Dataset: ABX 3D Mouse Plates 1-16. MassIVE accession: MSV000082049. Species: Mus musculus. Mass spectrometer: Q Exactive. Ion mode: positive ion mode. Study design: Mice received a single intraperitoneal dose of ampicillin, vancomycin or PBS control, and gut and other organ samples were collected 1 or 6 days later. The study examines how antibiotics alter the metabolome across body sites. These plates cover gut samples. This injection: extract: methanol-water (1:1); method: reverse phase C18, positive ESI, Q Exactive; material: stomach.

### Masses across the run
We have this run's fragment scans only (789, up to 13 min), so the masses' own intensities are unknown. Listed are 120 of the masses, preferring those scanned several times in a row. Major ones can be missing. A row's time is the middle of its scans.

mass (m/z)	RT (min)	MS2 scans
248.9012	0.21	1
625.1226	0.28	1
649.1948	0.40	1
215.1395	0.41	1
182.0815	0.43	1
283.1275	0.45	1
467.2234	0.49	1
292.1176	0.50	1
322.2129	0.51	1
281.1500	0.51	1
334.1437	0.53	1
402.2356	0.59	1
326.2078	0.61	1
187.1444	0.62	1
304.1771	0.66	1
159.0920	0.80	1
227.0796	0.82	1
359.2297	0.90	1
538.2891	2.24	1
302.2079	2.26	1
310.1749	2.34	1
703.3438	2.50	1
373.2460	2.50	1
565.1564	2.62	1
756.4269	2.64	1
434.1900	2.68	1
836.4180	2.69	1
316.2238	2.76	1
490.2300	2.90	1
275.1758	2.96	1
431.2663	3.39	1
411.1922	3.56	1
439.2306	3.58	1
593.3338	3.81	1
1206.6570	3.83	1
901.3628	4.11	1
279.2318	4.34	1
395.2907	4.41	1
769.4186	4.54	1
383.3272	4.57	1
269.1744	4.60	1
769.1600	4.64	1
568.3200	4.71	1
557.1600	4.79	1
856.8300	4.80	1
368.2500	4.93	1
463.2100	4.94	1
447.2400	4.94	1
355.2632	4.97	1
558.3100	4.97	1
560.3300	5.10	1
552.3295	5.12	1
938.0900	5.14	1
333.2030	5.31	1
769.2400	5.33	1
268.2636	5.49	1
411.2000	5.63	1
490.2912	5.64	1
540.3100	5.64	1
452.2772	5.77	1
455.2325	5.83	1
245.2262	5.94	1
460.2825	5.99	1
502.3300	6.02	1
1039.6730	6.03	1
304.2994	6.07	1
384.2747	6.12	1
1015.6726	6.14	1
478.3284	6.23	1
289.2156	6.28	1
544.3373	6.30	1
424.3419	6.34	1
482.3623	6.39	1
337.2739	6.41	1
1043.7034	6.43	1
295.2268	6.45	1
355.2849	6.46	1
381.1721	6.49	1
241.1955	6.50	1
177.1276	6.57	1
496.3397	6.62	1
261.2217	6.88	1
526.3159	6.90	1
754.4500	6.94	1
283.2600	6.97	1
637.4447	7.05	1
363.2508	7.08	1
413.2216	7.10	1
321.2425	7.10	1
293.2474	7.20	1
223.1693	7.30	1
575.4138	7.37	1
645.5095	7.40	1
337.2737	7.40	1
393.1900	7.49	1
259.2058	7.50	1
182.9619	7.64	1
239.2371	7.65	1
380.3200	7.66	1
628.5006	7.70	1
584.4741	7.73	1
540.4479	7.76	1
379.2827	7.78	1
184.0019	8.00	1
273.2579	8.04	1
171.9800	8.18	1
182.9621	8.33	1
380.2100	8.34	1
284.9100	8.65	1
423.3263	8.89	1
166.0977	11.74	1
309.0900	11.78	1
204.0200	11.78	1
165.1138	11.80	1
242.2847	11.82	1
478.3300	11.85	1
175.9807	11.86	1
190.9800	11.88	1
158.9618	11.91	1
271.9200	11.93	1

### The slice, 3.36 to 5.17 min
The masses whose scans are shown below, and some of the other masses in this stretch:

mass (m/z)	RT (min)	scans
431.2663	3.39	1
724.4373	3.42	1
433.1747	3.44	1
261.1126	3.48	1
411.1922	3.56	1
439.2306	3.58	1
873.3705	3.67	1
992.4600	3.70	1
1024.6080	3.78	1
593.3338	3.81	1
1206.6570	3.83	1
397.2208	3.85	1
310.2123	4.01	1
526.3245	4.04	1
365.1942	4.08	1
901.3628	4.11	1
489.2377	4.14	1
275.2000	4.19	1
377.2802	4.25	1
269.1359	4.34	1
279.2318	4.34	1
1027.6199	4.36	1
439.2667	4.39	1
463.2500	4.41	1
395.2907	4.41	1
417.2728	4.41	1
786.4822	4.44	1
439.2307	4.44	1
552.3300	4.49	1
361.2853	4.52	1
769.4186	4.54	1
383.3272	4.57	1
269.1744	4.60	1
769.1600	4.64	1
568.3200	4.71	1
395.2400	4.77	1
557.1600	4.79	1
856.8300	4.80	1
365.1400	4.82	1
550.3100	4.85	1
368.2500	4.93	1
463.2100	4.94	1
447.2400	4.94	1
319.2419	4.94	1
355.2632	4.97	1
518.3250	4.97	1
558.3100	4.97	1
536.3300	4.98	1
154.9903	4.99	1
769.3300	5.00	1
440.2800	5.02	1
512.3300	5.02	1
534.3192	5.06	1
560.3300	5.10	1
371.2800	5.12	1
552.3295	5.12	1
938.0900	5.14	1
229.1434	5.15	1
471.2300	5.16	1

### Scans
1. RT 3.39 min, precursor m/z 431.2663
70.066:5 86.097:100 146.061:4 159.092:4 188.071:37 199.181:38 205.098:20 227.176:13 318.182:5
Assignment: Likely formula C23H34N4O4 ([M+H]+, ion C23H35N4O4+). Estimated probability 1.00.
Peaks:
- 70.066: C4H8N+
- 86.097: C5H12N+
- 146.061: C9H8NO+
- 159.092: C10H11N2+
- 188.071: C11H10NO2+
- 199.181: C11H23N2O+
- 205.098: C11H13N2O2+
- 227.176: C12H23N2O2+
- 318.182: C17H24N3O3+
Candidates for C23H34N4O4 [M+H]+, with the chance of each:
- CC(C)CC(N)C(=O)NC(CC(C)C)C(=O)NC(Cc1c[nH]c2ccccc12)C(=O)O: 17%
- CCC(C)C(N)C(=O)NC(CC(C)C)C(=O)NC(Cc1c[nH]c2ccccc12)C(=O)O: 12%
- CCC(C)C(NC(=O)C(N)CC(C)C)C(=O)NC(Cc1c[nH]c2ccccc12)C(=O)O: 10%
- CCC(C)C(N)C(=O)NC(C(=O)NC(Cc1c[nH]c2ccccc12)C(=O)O)C(C)CC: 8%
- something else: 53%

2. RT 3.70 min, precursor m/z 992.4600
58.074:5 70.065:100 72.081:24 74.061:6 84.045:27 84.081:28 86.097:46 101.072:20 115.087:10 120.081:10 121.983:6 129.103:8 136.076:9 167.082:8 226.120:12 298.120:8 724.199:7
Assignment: By mass alone: 167.082 C8H11N2O2+, 136.076 C8H10NO+, 129.103 C6H13N2O+, 120.081 C8H10N+, 115.087 C5H11N2O+, 101.072 C4H9N2O+, 86.097 C5H12N+, 84.081 C5H10N+, 84.045 C4H6NO+, 74.061 C3H8NO+, 72.081 C4H10N+, 70.065 C4H8N+. No formula scored well. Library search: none.

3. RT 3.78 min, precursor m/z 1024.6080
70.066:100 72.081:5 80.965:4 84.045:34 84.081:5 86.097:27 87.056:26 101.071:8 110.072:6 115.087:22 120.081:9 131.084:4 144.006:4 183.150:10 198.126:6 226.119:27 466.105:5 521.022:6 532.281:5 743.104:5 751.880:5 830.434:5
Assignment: By mass alone: 120.081 C8H10N+, 115.087 C5H11N2O+, 101.071 C4H9N2O+, 87.056 C3H7N2O+, 86.097 C5H12N+, 84.081 C5H10N+, 84.045 C4H6NO+, 72.081 C4H10N+, 70.066 C4H8N+. No formula scored well. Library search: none.

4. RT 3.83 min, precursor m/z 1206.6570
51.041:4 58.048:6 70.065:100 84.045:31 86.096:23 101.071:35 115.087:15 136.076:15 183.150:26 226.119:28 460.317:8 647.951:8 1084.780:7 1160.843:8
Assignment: By mass alone: 136.076 C8H10NO+, 115.087 C5H11N2O+, 101.071 C4H9N2O+, 86.096 C5H12N+, 84.045 C4H6NO+, 70.065 C4H8N+. No formula scored well. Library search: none.

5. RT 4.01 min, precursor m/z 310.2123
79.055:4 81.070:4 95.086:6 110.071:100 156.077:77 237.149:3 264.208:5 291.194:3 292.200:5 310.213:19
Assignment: Tentatively C10:0 N-Acyl Histidine, CCCCCCCCCC(=O)NC(Cc1cnc[nH]1)C(=O)O (C16H27N3O3, [M+H]+). Estimated probability 0.60.
Peaks:
- 79.055: C6H7+
- 81.070: C6H9+
- 95.086: C7H11+
- 110.071: C5H8N3+
- 156.077: C6H10N3O2+
- 264.208: C15H26N3O+ (loss of CH2O2)
- 310.213: C16H28N3O3+ (precursor)
Candidates for C16H27N3O3 [M+H]+, with the chance of each:
- C10:0 N-Acyl Histidine, CCCCCCCCCC(=O)NC(Cc1cnc[nH]1)C(=O)O: 60%
- something else: 40%

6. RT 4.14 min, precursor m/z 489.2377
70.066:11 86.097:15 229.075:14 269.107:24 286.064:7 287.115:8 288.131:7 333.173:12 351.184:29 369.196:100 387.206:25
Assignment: By mass alone: 86.097 C5H12N+, 70.066 C4H8N+. Candidate ion formulas, none certain: C29H33N2O5+ 0.18. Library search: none.

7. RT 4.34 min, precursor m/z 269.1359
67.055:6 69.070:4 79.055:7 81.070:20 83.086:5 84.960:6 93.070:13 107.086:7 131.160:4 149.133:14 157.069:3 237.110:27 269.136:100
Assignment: Losses from the precursor: CH4O to 237.110. By mass alone: 107.086 C8H11+, 93.070 C7H9+, 83.086 C6H11+, 81.070 C6H9+, 79.055 C6H7+, 69.070 C5H9+, 67.055 C5H7+. Candidate ion formulas, none certain: C12H22NaO5+ 0.14. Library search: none.

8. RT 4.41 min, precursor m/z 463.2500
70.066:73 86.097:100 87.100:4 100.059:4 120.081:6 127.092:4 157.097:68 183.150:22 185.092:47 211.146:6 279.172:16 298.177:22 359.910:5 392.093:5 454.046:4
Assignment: By mass alone: 120.081 C8H10N+, 86.097 C5H12N+, 70.066 C4H8N+. No formula scored well. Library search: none.

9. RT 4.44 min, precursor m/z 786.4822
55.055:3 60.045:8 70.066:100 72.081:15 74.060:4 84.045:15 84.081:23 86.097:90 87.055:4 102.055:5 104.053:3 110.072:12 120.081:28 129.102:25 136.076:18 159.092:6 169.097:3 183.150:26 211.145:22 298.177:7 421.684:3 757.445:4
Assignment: By mass alone: 159.092 C10H11N2+, 120.081 C8H10N+, 110.072 C5H8N3+, 102.055 C4H8NO2+, 86.097 C5H12N+, 84.081 C5H10N+, 84.045 C4H6NO+, 72.081 C4H10N+, 70.066 C4H8N+, 60.045 C2H6NO+. No formula scored well. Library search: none.

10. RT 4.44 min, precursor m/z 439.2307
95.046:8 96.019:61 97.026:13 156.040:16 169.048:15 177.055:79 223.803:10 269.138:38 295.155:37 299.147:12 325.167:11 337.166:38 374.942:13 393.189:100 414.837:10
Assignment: Likely formula C21H36O8 ([M+Na]+, ion C21H36NaO8+). Estimated probability 0.79.
Peaks:
- 97.026: C3H6NaO2+
- 169.048: C6H10NaO4+
- 177.055: C10H9O3+
- 269.138: C14H21O5+
- 295.155: C16H23O5+
- 299.147: C13H24NaO6+
- 325.167: C17H25O6+
- 337.166: C18H25O6+
- 393.189: C19H30NaO7+ (loss of C2H6O)

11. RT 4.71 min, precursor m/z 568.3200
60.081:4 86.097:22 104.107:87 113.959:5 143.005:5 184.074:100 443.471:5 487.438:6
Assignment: By mass alone: 104.107 C5H14NO+, 86.097 C5H12N+. Candidate ion formulas, none certain: C33H47NO5P+ 0.16. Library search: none.

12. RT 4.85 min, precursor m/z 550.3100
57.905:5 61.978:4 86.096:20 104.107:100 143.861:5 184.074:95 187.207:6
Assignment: By mass alone: 104.107 C5H14NO+, 86.096 C5H12N+. No formula scored well. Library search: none.

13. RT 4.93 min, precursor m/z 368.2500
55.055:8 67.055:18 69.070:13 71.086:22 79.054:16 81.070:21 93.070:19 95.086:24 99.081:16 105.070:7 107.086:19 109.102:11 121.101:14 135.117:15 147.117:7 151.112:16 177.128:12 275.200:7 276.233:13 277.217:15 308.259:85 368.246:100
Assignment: By mass alone: 151.112 C10H15O+, 147.117 C11H15+, 135.117 C10H15+, 121.101 C9H13+, 109.102 C8H13+, 107.086 C8H11+, 105.070 C8H9+, 95.086 C7H11+, 93.070 C7H9+, 81.070 C6H9+, 79.054 C6H7+, 71.086 C5H11+, 69.070 C5H9+, 67.055 C5H7+, 55.055 C4H7+. No formula scored well. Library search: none.

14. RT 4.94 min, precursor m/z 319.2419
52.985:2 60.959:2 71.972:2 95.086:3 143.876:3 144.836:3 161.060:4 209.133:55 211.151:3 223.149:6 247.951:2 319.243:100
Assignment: Best ion formula, uncertain: C24H31+. This scan alone may not settle the call. Estimated probability 0.74.
Peaks:
- 95.086: C7H11+
- 209.133: C16H17+
- 223.149: C17H19+ (loss of C7H12)
- 319.243: C24H31+ (precursor)

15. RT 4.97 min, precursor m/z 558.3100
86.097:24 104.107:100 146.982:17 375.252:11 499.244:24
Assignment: By mass alone: 104.107 C5H14NO+, 86.097 C5H12N+. No formula scored well. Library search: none.

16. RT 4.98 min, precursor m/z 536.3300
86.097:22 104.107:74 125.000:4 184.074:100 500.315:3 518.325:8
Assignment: By mass alone: 104.107 C5H14NO+, 86.097 C5H12N+. No formula scored well. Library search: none.

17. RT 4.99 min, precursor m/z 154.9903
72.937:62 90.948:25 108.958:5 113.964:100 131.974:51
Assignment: Likely inorganic or metal-containing ion. Estimated probability 0.80.

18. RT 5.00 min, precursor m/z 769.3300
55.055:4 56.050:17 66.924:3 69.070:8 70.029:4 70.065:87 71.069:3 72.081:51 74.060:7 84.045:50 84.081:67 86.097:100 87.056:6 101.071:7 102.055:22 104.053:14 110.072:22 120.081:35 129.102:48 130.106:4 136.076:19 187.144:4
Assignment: By mass alone: 136.076 C8H10NO+, 129.102 C6H13N2O+, 120.081 C8H10N+, 110.072 C5H8N3+, 102.055 C4H8NO2+, 101.071 C4H9N2O+, 87.056 C3H7N2O+, 86.097 C5H12N+, 84.081 C5H10N+, 84.045 C4H6NO+, 74.060 C3H8NO+, 72.081 C4H10N+, 70.065 C4H8N+, 69.070 C5H9+, 56.050 C3H6N+. No formula scored well. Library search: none.

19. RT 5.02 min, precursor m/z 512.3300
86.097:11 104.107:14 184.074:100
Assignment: By mass alone: 104.107 C5H14NO+, 86.097 C5H12N+. No formula scored well. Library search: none.

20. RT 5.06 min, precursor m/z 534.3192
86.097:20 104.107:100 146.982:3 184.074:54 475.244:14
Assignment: Tentatively the lipid LPC 16:0;O (C24H50NO8P, [M+Na]+). Estimated probability 0.95.
Peaks:
- 86.097: C5H12N+
- 104.107: C5H14NO+
- 475.244: C21H41NaO8P+ (loss of C3H9N)

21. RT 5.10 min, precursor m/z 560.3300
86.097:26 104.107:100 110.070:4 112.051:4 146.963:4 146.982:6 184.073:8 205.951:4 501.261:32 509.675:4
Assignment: Likely the lipid LPC 18:1;O (C26H52NO8P, [M+Na]+). Estimated probability 0.87.
Peaks:
- 86.097: C5H12N+
- 104.107: C5H14NO+
- 146.982: C2H5NaO4P+
- 501.261: C23H43NaO8P+ (loss of C3H9N)

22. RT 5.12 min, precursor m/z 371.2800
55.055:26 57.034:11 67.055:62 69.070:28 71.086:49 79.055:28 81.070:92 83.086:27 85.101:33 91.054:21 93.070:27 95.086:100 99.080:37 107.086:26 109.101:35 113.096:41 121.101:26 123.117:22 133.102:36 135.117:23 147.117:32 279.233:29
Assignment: Likely formula C21H38O5 ([M+H]+, ion C21H39O5+). Estimated probability 0.72.
Peaks:
- 55.055: C4H7+
- 57.034: C3H5O+
- 67.055: C5H7+
- 69.070: C5H9+
- 71.086: C5H11+
- 79.055: C6H7+
- 81.070: C6H9+
- 83.086: C6H11+
- 85.101: C6H13+
- 91.054: C7H7+
- 93.070: C7H9+
- 95.086: C7H11+
- 99.080: C6H11O+
- 107.086: C8H11+
- 109.101: C8H13+
- 113.096: C7H13O+
- 121.101: C9H13+
- 123.117: C9H15+
- 133.102: C10H13+
- 135.117: C10H15+
- 147.117: C11H15+
- 279.233: C18H31O2+ (loss of C3H8O3)

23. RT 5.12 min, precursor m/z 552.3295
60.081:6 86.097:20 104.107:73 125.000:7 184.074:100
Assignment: Tentatively the lipid LPC 18:2;O2 (C26H50NO9P, [M+H]+). Estimated probability 0.91.
Peaks:
- 60.081: C3H10N+
- 86.097: C5H12N+
- 104.107: C5H14NO+
- 125.000: C2H6O4P+
- 184.074: C5H15NO4P+

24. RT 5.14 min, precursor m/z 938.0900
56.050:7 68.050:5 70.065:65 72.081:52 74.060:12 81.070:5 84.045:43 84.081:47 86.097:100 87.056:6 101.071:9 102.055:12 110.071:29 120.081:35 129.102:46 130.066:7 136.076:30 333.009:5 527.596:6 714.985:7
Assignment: By mass alone: 130.066 C9H8N+, 129.102 C6H13N2O+, 120.081 C8H10N+, 110.071 C5H8N3+, 102.055 C4H8NO2+, 101.071 C4H9N2O+, 87.056 C3H7N2O+, 86.097 C5H12N+, 84.081 C5H10N+, 84.045 C4H6NO+, 81.070 C6H9+, 74.060 C3H8NO+, 72.081 C4H10N+, 70.065 C4H8N+, 68.050 C4H6N+, 56.050 C3H6N+. No formula scored well. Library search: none.

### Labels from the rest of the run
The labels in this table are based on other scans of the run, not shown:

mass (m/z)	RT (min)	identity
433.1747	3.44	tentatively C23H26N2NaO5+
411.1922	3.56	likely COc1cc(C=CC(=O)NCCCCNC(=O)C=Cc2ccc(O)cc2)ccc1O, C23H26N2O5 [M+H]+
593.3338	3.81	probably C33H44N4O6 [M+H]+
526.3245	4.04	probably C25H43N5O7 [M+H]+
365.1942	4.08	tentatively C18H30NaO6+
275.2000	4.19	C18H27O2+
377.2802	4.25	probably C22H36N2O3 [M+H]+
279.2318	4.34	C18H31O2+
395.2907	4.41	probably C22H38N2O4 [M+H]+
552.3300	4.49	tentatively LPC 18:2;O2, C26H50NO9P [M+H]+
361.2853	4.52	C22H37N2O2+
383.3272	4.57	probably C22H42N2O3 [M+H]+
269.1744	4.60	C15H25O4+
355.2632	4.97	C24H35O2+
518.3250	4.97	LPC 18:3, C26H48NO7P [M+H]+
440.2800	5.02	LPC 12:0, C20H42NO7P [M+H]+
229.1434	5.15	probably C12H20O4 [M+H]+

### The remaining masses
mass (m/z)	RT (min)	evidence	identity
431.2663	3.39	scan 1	probably C23H34N4O4 [M+H]+
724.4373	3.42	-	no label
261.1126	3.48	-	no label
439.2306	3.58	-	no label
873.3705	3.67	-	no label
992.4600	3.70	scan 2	no label
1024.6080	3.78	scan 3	no label
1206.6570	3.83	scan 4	no label
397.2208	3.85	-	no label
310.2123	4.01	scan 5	tentatively C10:0 N-Acyl Histidine, C16H27N3O3 [M+H]+
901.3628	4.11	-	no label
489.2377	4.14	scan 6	no label
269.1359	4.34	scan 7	no label
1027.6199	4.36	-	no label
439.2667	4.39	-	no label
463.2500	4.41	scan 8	no label
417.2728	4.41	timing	probably [M+Na]+ of the molecule that gives 395.2907 (C22H38N2O4)
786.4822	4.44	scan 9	no label
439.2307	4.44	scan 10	probably C21H36O8 [M+Na]+
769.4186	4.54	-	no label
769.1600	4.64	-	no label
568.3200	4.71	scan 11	no label
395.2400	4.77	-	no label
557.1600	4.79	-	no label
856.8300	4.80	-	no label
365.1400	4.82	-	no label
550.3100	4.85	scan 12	no label
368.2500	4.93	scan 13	no label
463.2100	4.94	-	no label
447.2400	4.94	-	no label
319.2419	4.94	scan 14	tentatively C24H31+
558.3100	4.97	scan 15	no label
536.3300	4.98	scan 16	no label
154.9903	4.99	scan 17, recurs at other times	probably an inorganic or metal-containing ion (perhaps background, or a peak's tail)
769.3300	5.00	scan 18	no label
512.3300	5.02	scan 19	no label
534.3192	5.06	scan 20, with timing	tentatively LPC 16:0;O, C24H50NO8P [M+Na]+, though it may just be [M+H-H2O]+ of the molecule that gives 552.3295 (tentatively LPC 18:2;O2)
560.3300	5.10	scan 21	likely LPC 18:1;O, C26H52NO8P [M+Na]+
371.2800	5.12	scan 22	probably C21H38O5 [M+H]+
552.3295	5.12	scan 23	tentatively LPC 18:2;O2, C26H50NO9P [M+H]+
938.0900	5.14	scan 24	no label
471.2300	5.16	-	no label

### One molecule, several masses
- At 4.41 min, 2 masses probably come from one molecule, C22H38N2O4: 395.2907 [M+H]+ and 417.2728 [M+Na]+.